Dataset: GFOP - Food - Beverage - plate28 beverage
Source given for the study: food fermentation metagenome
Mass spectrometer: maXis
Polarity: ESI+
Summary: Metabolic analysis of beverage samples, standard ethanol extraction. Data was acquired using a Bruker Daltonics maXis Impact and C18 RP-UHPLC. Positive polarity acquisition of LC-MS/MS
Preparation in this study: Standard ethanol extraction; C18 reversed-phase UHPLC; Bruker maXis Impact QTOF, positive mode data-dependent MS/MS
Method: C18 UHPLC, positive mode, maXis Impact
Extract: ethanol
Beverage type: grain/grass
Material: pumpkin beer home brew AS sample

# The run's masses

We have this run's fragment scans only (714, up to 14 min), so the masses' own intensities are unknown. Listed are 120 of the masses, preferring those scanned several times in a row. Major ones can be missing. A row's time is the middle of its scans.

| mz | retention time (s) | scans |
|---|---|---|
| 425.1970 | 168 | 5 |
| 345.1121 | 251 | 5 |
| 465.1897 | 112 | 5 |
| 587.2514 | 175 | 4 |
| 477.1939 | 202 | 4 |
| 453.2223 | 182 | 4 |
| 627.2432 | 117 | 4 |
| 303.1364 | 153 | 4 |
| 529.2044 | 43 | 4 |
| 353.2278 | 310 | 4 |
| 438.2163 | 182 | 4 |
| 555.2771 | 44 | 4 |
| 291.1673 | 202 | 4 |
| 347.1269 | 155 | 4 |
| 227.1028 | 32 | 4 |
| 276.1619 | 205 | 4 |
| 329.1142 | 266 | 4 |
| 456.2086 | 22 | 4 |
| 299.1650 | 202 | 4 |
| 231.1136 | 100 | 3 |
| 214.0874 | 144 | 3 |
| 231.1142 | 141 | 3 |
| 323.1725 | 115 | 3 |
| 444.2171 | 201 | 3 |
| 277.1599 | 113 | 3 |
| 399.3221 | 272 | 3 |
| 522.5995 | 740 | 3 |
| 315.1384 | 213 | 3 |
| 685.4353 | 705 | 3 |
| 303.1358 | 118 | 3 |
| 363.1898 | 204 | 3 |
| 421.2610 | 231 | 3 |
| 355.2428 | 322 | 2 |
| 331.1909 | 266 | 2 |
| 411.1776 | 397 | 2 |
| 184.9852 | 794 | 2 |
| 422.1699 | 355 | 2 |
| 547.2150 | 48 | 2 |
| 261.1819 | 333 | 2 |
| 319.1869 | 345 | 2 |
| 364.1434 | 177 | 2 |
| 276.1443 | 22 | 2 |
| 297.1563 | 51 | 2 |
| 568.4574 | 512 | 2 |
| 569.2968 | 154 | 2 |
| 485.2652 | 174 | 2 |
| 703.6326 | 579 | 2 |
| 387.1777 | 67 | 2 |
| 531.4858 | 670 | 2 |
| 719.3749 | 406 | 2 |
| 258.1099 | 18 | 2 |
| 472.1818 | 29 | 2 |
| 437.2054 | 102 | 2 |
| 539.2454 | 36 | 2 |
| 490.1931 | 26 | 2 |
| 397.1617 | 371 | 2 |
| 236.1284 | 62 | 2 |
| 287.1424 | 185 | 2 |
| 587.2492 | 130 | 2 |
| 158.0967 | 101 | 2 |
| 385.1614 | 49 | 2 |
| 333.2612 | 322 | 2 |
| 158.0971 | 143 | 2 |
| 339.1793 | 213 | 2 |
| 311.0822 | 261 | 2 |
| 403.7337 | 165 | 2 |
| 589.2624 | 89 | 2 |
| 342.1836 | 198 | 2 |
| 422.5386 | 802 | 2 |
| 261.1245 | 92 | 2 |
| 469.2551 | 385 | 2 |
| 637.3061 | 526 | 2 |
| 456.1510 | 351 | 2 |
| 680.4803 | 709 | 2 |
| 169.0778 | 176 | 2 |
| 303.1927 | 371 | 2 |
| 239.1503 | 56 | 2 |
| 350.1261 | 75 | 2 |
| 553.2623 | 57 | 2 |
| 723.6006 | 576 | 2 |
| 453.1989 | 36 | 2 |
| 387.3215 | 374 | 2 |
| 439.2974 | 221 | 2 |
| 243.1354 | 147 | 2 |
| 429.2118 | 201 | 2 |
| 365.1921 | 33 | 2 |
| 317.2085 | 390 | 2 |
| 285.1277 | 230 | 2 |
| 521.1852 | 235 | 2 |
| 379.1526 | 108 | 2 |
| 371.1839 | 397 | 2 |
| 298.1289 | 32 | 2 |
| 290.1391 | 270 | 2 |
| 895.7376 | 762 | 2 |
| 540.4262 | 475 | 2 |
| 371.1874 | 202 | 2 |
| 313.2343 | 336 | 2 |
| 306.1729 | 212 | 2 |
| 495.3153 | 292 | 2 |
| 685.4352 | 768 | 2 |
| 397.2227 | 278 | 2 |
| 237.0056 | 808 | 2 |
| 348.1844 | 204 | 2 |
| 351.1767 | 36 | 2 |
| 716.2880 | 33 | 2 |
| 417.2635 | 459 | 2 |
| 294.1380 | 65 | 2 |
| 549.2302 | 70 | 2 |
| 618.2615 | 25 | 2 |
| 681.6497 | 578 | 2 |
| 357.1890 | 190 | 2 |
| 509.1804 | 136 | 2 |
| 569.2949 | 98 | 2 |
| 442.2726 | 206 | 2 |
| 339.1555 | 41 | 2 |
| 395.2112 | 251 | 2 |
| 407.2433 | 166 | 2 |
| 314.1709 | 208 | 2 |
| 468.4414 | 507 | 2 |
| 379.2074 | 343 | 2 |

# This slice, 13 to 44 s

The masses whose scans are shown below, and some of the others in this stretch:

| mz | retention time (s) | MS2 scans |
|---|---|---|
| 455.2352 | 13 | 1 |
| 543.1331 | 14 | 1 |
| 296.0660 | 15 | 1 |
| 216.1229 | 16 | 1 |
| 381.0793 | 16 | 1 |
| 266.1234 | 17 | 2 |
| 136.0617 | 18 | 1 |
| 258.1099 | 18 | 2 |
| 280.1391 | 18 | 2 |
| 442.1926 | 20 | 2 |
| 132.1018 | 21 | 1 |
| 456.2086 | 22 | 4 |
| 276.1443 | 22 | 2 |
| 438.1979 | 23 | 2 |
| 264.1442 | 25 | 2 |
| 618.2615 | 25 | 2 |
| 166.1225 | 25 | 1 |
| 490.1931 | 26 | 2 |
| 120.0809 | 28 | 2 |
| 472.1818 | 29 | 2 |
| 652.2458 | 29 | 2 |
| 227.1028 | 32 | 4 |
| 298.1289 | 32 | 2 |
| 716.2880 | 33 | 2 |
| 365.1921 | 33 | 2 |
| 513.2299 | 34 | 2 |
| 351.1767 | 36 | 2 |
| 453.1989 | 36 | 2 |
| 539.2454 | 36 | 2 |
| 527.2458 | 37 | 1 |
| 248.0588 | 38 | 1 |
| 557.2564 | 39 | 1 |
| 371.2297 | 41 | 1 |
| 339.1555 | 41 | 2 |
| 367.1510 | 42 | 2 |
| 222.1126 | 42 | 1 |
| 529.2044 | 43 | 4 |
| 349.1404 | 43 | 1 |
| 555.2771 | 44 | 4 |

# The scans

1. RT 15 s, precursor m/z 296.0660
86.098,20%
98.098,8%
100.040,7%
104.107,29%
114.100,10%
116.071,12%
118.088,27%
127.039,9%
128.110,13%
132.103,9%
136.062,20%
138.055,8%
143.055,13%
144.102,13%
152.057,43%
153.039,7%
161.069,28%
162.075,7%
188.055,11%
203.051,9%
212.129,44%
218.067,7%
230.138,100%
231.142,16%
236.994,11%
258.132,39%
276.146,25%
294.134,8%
Tentative composition C8H20KNO6P+. This ion alone may not settle the call. Some main peaks are unassigned, so the spectrum may be mixed.

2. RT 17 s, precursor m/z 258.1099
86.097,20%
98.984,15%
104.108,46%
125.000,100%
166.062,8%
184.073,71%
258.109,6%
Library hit: Glycero-3-phosphocholine; C8H20NO6P; [M+H]+; C[N+](C)(C)CCOP(=O)([O-])OCC(O)CO.
Peak formulas, by exact mass: 258.109 precursor; 184.073 C5H15NO4P+ phosphocholine head group; 166.062 C5H13NO3P+ (*P(=O)([O-])OCC[N+](C)(C)C); 125.000 C2H6O4P+ loss of C6H15NO2; 104.108 C5H14NO+ choline; 98.984 H4O4P+ loss of C8H17NO2; 86.097 C5H12N+ loss of C3H9O6P

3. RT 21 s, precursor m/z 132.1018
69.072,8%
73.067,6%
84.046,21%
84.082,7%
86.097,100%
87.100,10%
Tentative composition C6H14NO2+. The call may need more than this one scan. Confidence 0.59.
Peak formulas, by exact mass: 86.097 C5H12N+ loss of CH2O2
Structure candidates for C6H13NO2 [M+H]+, most likely first: 7% Leucine, CC(C)CC(N)C(=O)O; 5% Norleucine, CCCCC(N)C(=O)O; 88% other

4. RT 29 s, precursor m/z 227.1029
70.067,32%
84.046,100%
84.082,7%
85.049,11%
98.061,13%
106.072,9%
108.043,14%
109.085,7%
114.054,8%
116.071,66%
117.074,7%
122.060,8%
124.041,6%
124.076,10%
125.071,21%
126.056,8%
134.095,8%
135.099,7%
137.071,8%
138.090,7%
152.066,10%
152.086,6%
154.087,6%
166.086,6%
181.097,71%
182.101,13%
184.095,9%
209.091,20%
Likely formula C10H14N2O4 ([M+H]+, ion C10H15N2O4+). Confidence 0.90.
Peak formulas, by exact mass: 209.091 C10H13N2O3+ loss of H2O; 181.097 C9H13N2O2+ loss of CH2O2; 166.086 C9H12NO2+ loss of CH3NO2; 154.087 C8H12NO2+ loss of C2H3NO2; 138.090 C8H12NO+ loss of C2H3NO3; 137.071 C7H9N2O+ loss of C3H6O3; 126.056 C6H8NO2+ loss of C4H7NO2; 125.071 C6H9N2O+ loss of C4H6O3; 124.076 C7H10NO+ loss of C3H5NO3; 122.060 C7H8NO+ loss of C3H7NO3; 116.071 C5H10NO2+ loss of C5H5NO2; 114.054 C5H8NO2+ loss of C5H7NO2; 108.043 C6H6NO+ loss of C4H9NO3; 98.061 C5H8NO+ loss of C5H7NO3; 84.082 C5H10N+ loss of C5H5NO4

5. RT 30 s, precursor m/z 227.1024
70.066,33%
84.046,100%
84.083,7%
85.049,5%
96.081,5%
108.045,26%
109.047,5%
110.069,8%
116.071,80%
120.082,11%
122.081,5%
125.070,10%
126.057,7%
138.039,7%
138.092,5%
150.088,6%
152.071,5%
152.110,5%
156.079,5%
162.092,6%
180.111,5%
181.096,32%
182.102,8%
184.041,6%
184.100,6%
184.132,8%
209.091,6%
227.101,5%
[M+H]+ of C10H14N2O4; a weak lead is PyroGlu-Pro, O=C1CCC(C(=O)N2CCCC2C(=O)O)N1 or something close to it. Confidence 0.54.
Peak formulas, by exact mass: 227.101 precursor; 209.091 C10H13N2O3+ loss of H2O; 181.096 C9H13N2O2+ loss of CH2O2; 152.071 C8H10NO2+ loss of C2H5NO2; 138.092 C8H12NO+ loss of C2H3NO3; 122.081 C4H12NO3+ loss of C6H3NO; 120.082 C8H10N+ loss of C2H5NO4; 116.071 C5H10NO2+ loss of C5H5NO2; 108.045 C6H6NO+ loss of C4H9NO3; 96.081 C6H10N+ loss of C4H5NO4; 70.066 C4H8N+ loss of C6H7NO4

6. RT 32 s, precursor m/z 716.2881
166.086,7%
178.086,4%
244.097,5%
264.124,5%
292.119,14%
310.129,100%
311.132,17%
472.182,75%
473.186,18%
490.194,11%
Ranked ion formulas (unconfirmed): C29H51NO17P+ 0.24.

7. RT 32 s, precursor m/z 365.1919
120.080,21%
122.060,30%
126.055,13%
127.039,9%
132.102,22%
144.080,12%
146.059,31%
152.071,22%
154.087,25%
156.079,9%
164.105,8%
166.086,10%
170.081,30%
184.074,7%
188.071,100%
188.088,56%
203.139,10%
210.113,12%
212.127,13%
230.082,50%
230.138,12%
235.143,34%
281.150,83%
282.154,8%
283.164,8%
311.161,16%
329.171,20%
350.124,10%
Likely formula C15H28N2O8 ([M+H]+, ion C15H29N2O8+). Confidence 0.87.
Peak formulas, by exact mass: 329.171 C15H25N2O6+ loss of 2 H2O; 311.161 C15H23N2O5+ loss of 3 H2O; 283.164 C14H23N2O4+; 281.150 C14H21N2O4+; 235.143 C13H19N2O2+; 230.138 C11H20NO4+ loss of C4H9NO4; 212.127 C11H18NO3+ loss of C4H11NO5; 203.139 C9H19N2O3+ loss of C6H10O5; 188.071 C11H10NO2+; 170.081 C8H12NO3+ loss of C7H17NO5; 166.086 C9H12NO2+; 154.087 C8H12NO2+; 152.071 C8H10NO2+; 146.059 C9H8NO+; 144.080 C10H10N+; 132.102 C6H14NO2+; 127.039 C6H7O3+; 126.055 C6H8NO2+; 122.060 C7H8NO+; 120.080 C8H10N+
Structure candidates for C15H28N2O8 [M+H]+, most likely first: 8% CC(C)CC(NC(=O)C(C)NCC(=O)C(O)C(O)C(O)CO)C(=O)O (in silico); 4% CC(C)CC(NC(=O)C(C)NC(C=O)C(O)C(O)C(O)CO)C(=O)O (in silico); 88% other

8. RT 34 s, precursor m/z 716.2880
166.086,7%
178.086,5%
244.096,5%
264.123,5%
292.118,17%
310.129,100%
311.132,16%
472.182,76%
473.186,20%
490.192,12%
Ranked ion formulas (unconfirmed): C29H51NO17P+ 0.23.

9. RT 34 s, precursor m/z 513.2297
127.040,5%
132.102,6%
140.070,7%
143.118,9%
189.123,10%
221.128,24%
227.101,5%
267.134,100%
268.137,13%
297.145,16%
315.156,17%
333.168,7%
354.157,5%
Likely formula C20H36N2O13 ([M+H]+, ion C20H37N2O13+). Confidence 0.75.
Peak formulas, by exact mass: 354.157 C17H24NO7+; 333.168 C14H25N2O7+ loss of C6H12O6; 315.156 C14H23N2O6+ loss of C6H14O7; 267.134 C13H19N2O4+; 227.101 C10H15N2O4+; 221.128 C12H17N2O2+; 189.123 C8H17N2O3+; 143.118 C7H15N2O+; 140.070 C7H10NO2+; 132.102 C6H14NO2+; 127.040 C6H7O3+

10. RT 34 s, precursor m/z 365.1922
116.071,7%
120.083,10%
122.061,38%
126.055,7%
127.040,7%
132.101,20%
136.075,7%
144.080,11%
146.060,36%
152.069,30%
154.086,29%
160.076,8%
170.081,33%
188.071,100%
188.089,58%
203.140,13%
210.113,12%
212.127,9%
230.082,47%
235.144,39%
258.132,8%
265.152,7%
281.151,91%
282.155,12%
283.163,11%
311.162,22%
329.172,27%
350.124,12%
Likely formula C15H28N2O8 ([M+H]+, ion C15H29N2O8+). Confidence 0.88. Class: Carboxylic acids and derivatives.
Peak formulas, by exact mass: 329.172 C15H25N2O6+ loss of 2 H2O; 311.162 C15H23N2O5+ loss of 3 H2O; 281.151 C14H21N2O4+; 258.132 C12H20NO5+ loss of C3H9NO3; 235.144 C13H19N2O2+; 212.127 C11H18NO3+ loss of C4H11NO5; 203.140 C9H19N2O3+ loss of C6H10O5; 188.071 C11H10NO2+; 170.081 C8H12NO3+ loss of C7H17NO5; 160.076 C10H10NO+; 154.086 C8H12NO2+; 146.060 C9H8NO+; 144.080 C10H10N+; 136.075 C8H10NO+; 132.101 C6H14NO2+; 127.040 C6H7O3+; 126.055 C6H8NO2+; 122.061 C7H8NO+; 116.071 C5H10NO2+
Structure candidates for C15H28N2O8 [M+H]+, most likely first: 8% CC(C)CC(NC(=O)C(C)NCC(=O)C(O)C(O)C(O)CO)C(=O)O (in silico); 4% CC(C)CC(NC(=O)C(C)NC(C=O)C(O)C(O)C(O)CO)C(=O)O (in silico); 88% other

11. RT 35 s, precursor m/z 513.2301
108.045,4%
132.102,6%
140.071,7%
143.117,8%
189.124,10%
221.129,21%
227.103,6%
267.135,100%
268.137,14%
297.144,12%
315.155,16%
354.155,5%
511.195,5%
Likely formula C20H36N2O13 ([M+H]+, ion C20H37N2O13+). Confidence 0.75.
Peak formulas, by exact mass: 354.155 C17H24NO7+; 315.155 C14H23N2O6+ loss of C6H14O7; 267.135 C13H19N2O4+; 227.103 C10H15N2O4+; 221.129 C12H17N2O2+; 189.124 C8H17N2O3+; 143.117 C7H15N2O+; 140.071 C7H10NO2+; 132.102 C6H14NO2+; 108.045 C6H6NO+

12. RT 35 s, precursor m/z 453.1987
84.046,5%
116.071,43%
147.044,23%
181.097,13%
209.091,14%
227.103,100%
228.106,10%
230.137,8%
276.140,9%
Elutes with scan 5, and the two masses fit one molecule, C10H14N2O4, as [M+H]+ there and [2M+H]+ here. The ion is then C20H29N4O8+.
Peak formulas, by exact mass: 276.140 C19H18NO+; 227.103 C10H15N2O4+; 209.091 C10H13N2O3+; 181.097 C9H13N2O2+; 147.044 C9H7O2+; 116.071 C5H10NO2+

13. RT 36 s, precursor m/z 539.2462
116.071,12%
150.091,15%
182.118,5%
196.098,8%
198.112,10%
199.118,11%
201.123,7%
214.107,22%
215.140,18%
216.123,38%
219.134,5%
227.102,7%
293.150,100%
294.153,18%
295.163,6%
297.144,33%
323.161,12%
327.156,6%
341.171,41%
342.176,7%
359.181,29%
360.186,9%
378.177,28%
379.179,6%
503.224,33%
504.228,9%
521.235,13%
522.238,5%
Likely formula C22H38N2O13 ([M+H]+, ion C22H39N2O13+). Confidence 0.87.
Peak formulas, by exact mass: 521.235 C22H37N2O12+ loss of H2O; 503.224 C22H35N2O11+ loss of 2 H2O; 378.177 C16H28NO9+ loss of C6H11NO4; 359.181 C16H27N2O7+ loss of C6H12O6; 341.171 C16H25N2O6+ loss of C6H14O7; 327.156 C15H23N2O6+; 297.144 C14H21N2O5+; 295.163 C15H23N2O4+; 293.150 C15H21N2O4+; 227.102 C10H15N2O4+; 219.134 C9H19N2O4+; 216.123 C10H18NO4+; 215.140 C10H19N2O3+; 214.107 C10H16NO4+; 201.123 C9H17N2O3+; 198.112 C10H16NO3+; 196.098 C10H14NO3+; 182.118 C10H16NO2+; 150.091 C9H12NO+; 116.071 C5H10NO2+

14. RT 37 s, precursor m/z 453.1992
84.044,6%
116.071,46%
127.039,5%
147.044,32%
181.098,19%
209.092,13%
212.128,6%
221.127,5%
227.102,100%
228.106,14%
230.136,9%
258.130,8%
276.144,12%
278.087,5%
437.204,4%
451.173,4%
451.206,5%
Comes out with scan 5, and the two masses fit one molecule, C10H14N2O4, as [M+H]+ there and [2M+H]+ here. That would make the ion C20H29N4O8+.
Peak formulas, by exact mass: 278.087 C10H16NO8+ loss of C10H13N3; 276.144 C12H22NO6+ loss of C8H7N3O2; 258.130 C7H20N3O7+ loss of C13H9NO; 227.102 C10H15N2O4+; 212.128 C11H18NO3+; 209.092 C10H13N2O3+; 181.098 C9H13N2O2+; 147.044 C9H7O2+; 127.039 C6H7O3+; 116.071 C5H10NO2+; 84.044 C4H6NO+

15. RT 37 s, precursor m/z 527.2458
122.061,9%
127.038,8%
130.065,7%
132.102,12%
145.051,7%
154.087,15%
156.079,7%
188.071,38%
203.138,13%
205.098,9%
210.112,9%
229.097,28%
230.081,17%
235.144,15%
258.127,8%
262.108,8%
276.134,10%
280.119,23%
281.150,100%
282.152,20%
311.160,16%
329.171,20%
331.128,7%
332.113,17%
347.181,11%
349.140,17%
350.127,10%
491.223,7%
Tentative composition C21H39N2O13+. This scan alone may not settle the call. Confidence 0.73.
Peak formulas, by exact mass: 491.223 C21H35N2O11+ loss of 2 H2O; 350.127 C10H24NO12+ loss of C11H15NO; 347.181 C15H27N2O7+ loss of C6H12O6; 329.171 C15H25N2O6+ loss of C6H14O7; 281.150 C14H21N2O4+; 280.119 C14H18NO5+; 276.134 C16H20O4+•; 262.108 C14H16NO4+; 258.127 C19H16N+; 235.144 C13H19N2O2+; 230.081 C13H12NO3+; 229.097 C13H13N2O2+; 210.112 C11H16NO3+; 205.098 C11H13N2O2+; 203.138 C9H19N2O3+; 188.071 C11H10NO2+; 154.087 C8H12NO2+; 132.102 C6H14NO2+; 130.065 C9H8N+; 127.038 C6H7O3+; 122.061 C7H8NO+

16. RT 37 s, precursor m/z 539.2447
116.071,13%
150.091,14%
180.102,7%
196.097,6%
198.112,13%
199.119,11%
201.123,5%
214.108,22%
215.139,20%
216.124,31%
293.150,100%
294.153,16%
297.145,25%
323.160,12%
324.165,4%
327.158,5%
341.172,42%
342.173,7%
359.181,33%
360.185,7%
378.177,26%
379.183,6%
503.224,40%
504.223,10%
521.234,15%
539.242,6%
Likely formula C22H38N2O13 ([M+H]+, ion C22H39N2O13+). Confidence 0.88.
Peak formulas, by exact mass: 539.242 precursor; 521.234 C22H37N2O12+ loss of H2O; 503.224 C22H35N2O11+ loss of 2 H2O; 378.177 C16H28NO9+ loss of C6H11NO4; 359.181 C16H27N2O7+ loss of C6H12O6; 341.172 C16H25N2O6+ loss of C6H14O7; 297.145 C14H21N2O5+; 293.150 C15H21N2O4+; 216.124 C10H18NO4+; 215.139 C10H19N2O3+; 214.108 C10H16NO4+; 201.123 C9H17N2O3+; 198.112 C10H16NO3+; 196.097 C10H14NO3+; 180.102 C10H14NO2+; 150.091 C9H12NO+; 116.071 C5H10NO2+

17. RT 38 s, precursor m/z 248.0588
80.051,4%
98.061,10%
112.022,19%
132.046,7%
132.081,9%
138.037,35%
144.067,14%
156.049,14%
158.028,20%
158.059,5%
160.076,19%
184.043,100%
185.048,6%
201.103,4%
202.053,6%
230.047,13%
Tentative composition C9H14NO5S+. Confidence 0.67.
Peak formulas, by exact mass: 230.047 C9H12NO4S+ loss of H2O; 202.053 C8H12NO3S+ loss of CH2O2; 184.043 C8H10NO2S+ loss of CH2O2 + H2O; 158.028 C6H8NO2S+ loss of C3H6O3; 156.049 C7H10NOS+ loss of C2H4O4; 144.067 C6H10NO3+ loss of C3H4O2S; 138.037 C7H8NS+ loss of C2H6O5; 132.081 C9H10N+; 132.046 C8H6NO+; 112.022 C5H6NS+ loss of C4H8O5; 98.061 C5H8NO+ loss of C4H6O4S

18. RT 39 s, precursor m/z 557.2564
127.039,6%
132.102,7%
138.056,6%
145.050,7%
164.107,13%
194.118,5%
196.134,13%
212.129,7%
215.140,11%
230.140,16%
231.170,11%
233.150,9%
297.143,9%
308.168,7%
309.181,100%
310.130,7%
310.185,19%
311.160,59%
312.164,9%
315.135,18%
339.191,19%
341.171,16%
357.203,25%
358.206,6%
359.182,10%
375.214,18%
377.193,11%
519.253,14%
Tentative composition C22H41N2O14+. This ion alone may not settle the call.

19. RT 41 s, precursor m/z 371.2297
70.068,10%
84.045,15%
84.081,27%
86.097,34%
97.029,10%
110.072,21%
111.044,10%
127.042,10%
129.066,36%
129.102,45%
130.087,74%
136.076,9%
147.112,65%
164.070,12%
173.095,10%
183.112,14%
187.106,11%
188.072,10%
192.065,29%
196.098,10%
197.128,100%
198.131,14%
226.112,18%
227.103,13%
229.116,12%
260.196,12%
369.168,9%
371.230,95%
Tentative composition C17H31N4O5+. This scan alone may not settle the call. Confidence 0.72.
Peak formulas, by exact mass: 371.230 precursor; 260.196 C12H26N3O3+ loss of C5H5NO2; 227.103 C10H15N2O4+ loss of C7H16N2O; 226.112 C14H14N2O+•; 197.128 C10H17N2O2+ loss of C7H14N2O3; 196.098 C10H14NO3+ loss of C7H17N3O2; 192.065 C10H10NO3+; 187.106 C8H15N2O3+ loss of C9H16N2O2; 183.112 C9H15N2O2+ loss of C8H16N2O3; 173.095 C10H11N3+•; 164.070 C9H10NO2+; 147.112 C6H15N2O2+; 136.076 C8H10NO+; 130.087 C6H12NO2+; 129.102 C6H13N2O+; 129.066 C5H9N2O2+; 111.044 C6H7O2+; 110.072 C5H8N3+; 97.029 C5H5O2+; 86.097 C5H12N+; 84.081 C5H10N+; 84.045 C4H6NO+
Structure candidates, most likely first: 14% Pyroglutamylisoleucyllysine, CCC(C)C(NC(=O)C1CCC(=O)N1)C(=O)NC(CCCCN)C(=O)O as [M+H]+; 5% PyroGlu-Leu-Lys, CC(C)CC(NC(=O)C1CCC(=O)N1)C(=O)NC(CCCCN)C(=O)O as [M+H]+; 3% glutamylisoleucyllysine, CCC(C)C(NC(=O)C(N)CCC(=O)O)C(=O)NC(CCCCN)C(=O)O as [M+H-H2O]+; 3% glutamylleucyllysine, CC(C)CC(NC(=O)C(N)CCC(=O)O)C(=O)NC(CCCCN)C(=O)O as [M+H-H2O]+; 75% other

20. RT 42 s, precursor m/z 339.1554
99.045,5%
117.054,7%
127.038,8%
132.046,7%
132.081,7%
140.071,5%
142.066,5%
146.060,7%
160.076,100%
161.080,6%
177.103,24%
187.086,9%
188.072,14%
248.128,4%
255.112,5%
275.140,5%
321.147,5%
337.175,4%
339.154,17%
Likely formula C16H22N2O6 ([M+H]+, ion C16H23N2O6+). Confidence 0.92. Class: Indoles and derivatives.
Peak formulas, by exact mass: 339.154 precursor; 321.147 C16H21N2O5+ loss of H2O; 275.140 C15H19N2O3+ loss of CH2O2 + H2O; 255.112 C15H15N2O2+; 248.128 C14H18NO3+ loss of C2H5NO3; 188.072 C11H10NO2+ loss of C5H13NO4; 187.086 C11H11N2O+ loss of C5H12O5; 177.103 C10H13N2O+ loss of C6H10O5; 160.076 C10H10NO+ loss of C6H13NO5; 146.060 C9H8NO+ loss of C7H15NO5; 142.066 C10H8N+ loss of C6H15NO6; 140.071 C7H10NO2+ loss of C9H13NO4; 132.081 C9H10N+; 127.038 C6H7O3+; 117.054 C5H9O3+; 99.045 C5H7O2+
Structure candidates for C16H22N2O6 [M+H]+, most likely first: 12% Desoxyfructo-serotonin, O=C(CNCCc1c[nH]c2ccc(O)cc12)C(O)C(O)C(O)CO; 5% O=C(NCCc1c[nH]c2ccc(O)cc12)C(O)CC(O)C(O)CO (in silico); 3% Oc1ccc2[nH]cc(CCNCC3(O)OCC(O)C(O)C3O)c2c1; 80% other

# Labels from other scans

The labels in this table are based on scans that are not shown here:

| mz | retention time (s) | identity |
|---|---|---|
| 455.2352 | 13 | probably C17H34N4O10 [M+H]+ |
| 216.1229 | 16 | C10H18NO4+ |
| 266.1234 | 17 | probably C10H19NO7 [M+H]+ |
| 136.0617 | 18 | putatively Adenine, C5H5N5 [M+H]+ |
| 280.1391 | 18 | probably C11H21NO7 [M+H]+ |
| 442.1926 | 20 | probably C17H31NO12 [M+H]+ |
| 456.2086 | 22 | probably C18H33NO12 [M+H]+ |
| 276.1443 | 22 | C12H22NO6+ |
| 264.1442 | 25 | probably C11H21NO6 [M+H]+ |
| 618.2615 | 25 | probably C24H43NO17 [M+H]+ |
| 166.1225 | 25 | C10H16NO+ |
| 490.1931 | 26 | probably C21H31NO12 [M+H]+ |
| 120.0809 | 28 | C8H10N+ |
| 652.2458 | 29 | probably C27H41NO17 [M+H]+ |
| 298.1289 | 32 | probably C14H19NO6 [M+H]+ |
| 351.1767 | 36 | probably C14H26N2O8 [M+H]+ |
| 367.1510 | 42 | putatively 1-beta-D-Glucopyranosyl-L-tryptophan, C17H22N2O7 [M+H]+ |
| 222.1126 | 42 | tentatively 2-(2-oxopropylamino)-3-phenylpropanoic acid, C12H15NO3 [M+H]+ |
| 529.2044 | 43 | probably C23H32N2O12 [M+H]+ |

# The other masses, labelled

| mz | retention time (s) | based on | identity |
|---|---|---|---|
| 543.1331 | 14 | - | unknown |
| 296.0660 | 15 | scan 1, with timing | probably [M+K]+ of the molecule that gives 258.1099 (putatively Glycero-3-phosphocholine) |
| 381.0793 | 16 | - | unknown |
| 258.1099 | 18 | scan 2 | putatively Glycero-3-phosphocholine, C8H20NO6P [M+H]+ |
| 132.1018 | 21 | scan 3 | tentatively C6H14NO2+ |
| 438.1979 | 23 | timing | probably [M+H-H2O]+ of the molecule that gives 456.2086 (C18H33NO12) |
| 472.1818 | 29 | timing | probably [M+H-H2O]+ of the molecule that gives 490.1931 (C21H31NO12) |
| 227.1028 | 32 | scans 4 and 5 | tentatively PyroGlu-Pro or an isomer, C10H14N2O4 [M+H]+ |
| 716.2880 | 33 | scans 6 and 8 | unknown |
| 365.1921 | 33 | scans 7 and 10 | probably C15H28N2O8 [M+H]+ |
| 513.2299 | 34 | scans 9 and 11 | probably C20H36N2O13 [M+H]+ |
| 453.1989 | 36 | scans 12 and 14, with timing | probably [2M+H]+ of the molecule that gives 227.1028 (tentatively PyroGlu-Pro or an isomer) |
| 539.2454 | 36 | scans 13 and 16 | probably C22H38N2O13 [M+H]+ |
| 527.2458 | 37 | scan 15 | tentatively C21H39N2O13+ |
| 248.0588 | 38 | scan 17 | tentatively C9H14NO5S+ |
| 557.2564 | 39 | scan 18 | tentatively C22H41N2O14+ |
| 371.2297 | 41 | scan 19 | tentatively C17H31N4O5+ |
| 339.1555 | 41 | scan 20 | probably C16H22N2O6 [M+H]+ |
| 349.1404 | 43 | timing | probably [M+H-H2O]+ of the molecule that gives 367.1510 (putatively 1-beta-D-Glucopyranosyl-L-tryptophan) |
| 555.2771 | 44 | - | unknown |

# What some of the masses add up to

- At 18 s, 2 masses probably come from one molecule, putatively Glycero-3-phosphocholine (C8H20NO6P): 258.1099 [M+H]+ and 296.0660 [M+K]+.
- At 22 s, 2 masses probably come from one molecule, C18H33NO12: 456.2086 [M+H]+ and 438.1979 [M+H-H2O]+.
- At 26 s, 2 masses probably come from one molecule, C21H31NO12: 490.1931 [M+H]+ and 472.1818 [M+H-H2O]+.
- At 32 s, 2 masses probably come from one molecule, tentatively PyroGlu-Pro or an isomer (C10H14N2O4): 227.1028 [M+H]+ and 453.1989 [2M+H]+.
- At 42 s, 2 masses probably come from one molecule, putatively 1-beta-D-Glucopyranosyl-L-tryptophan (C17H22N2O7): 367.1510 [M+H]+ and 349.1404 [M+H-H2O]+.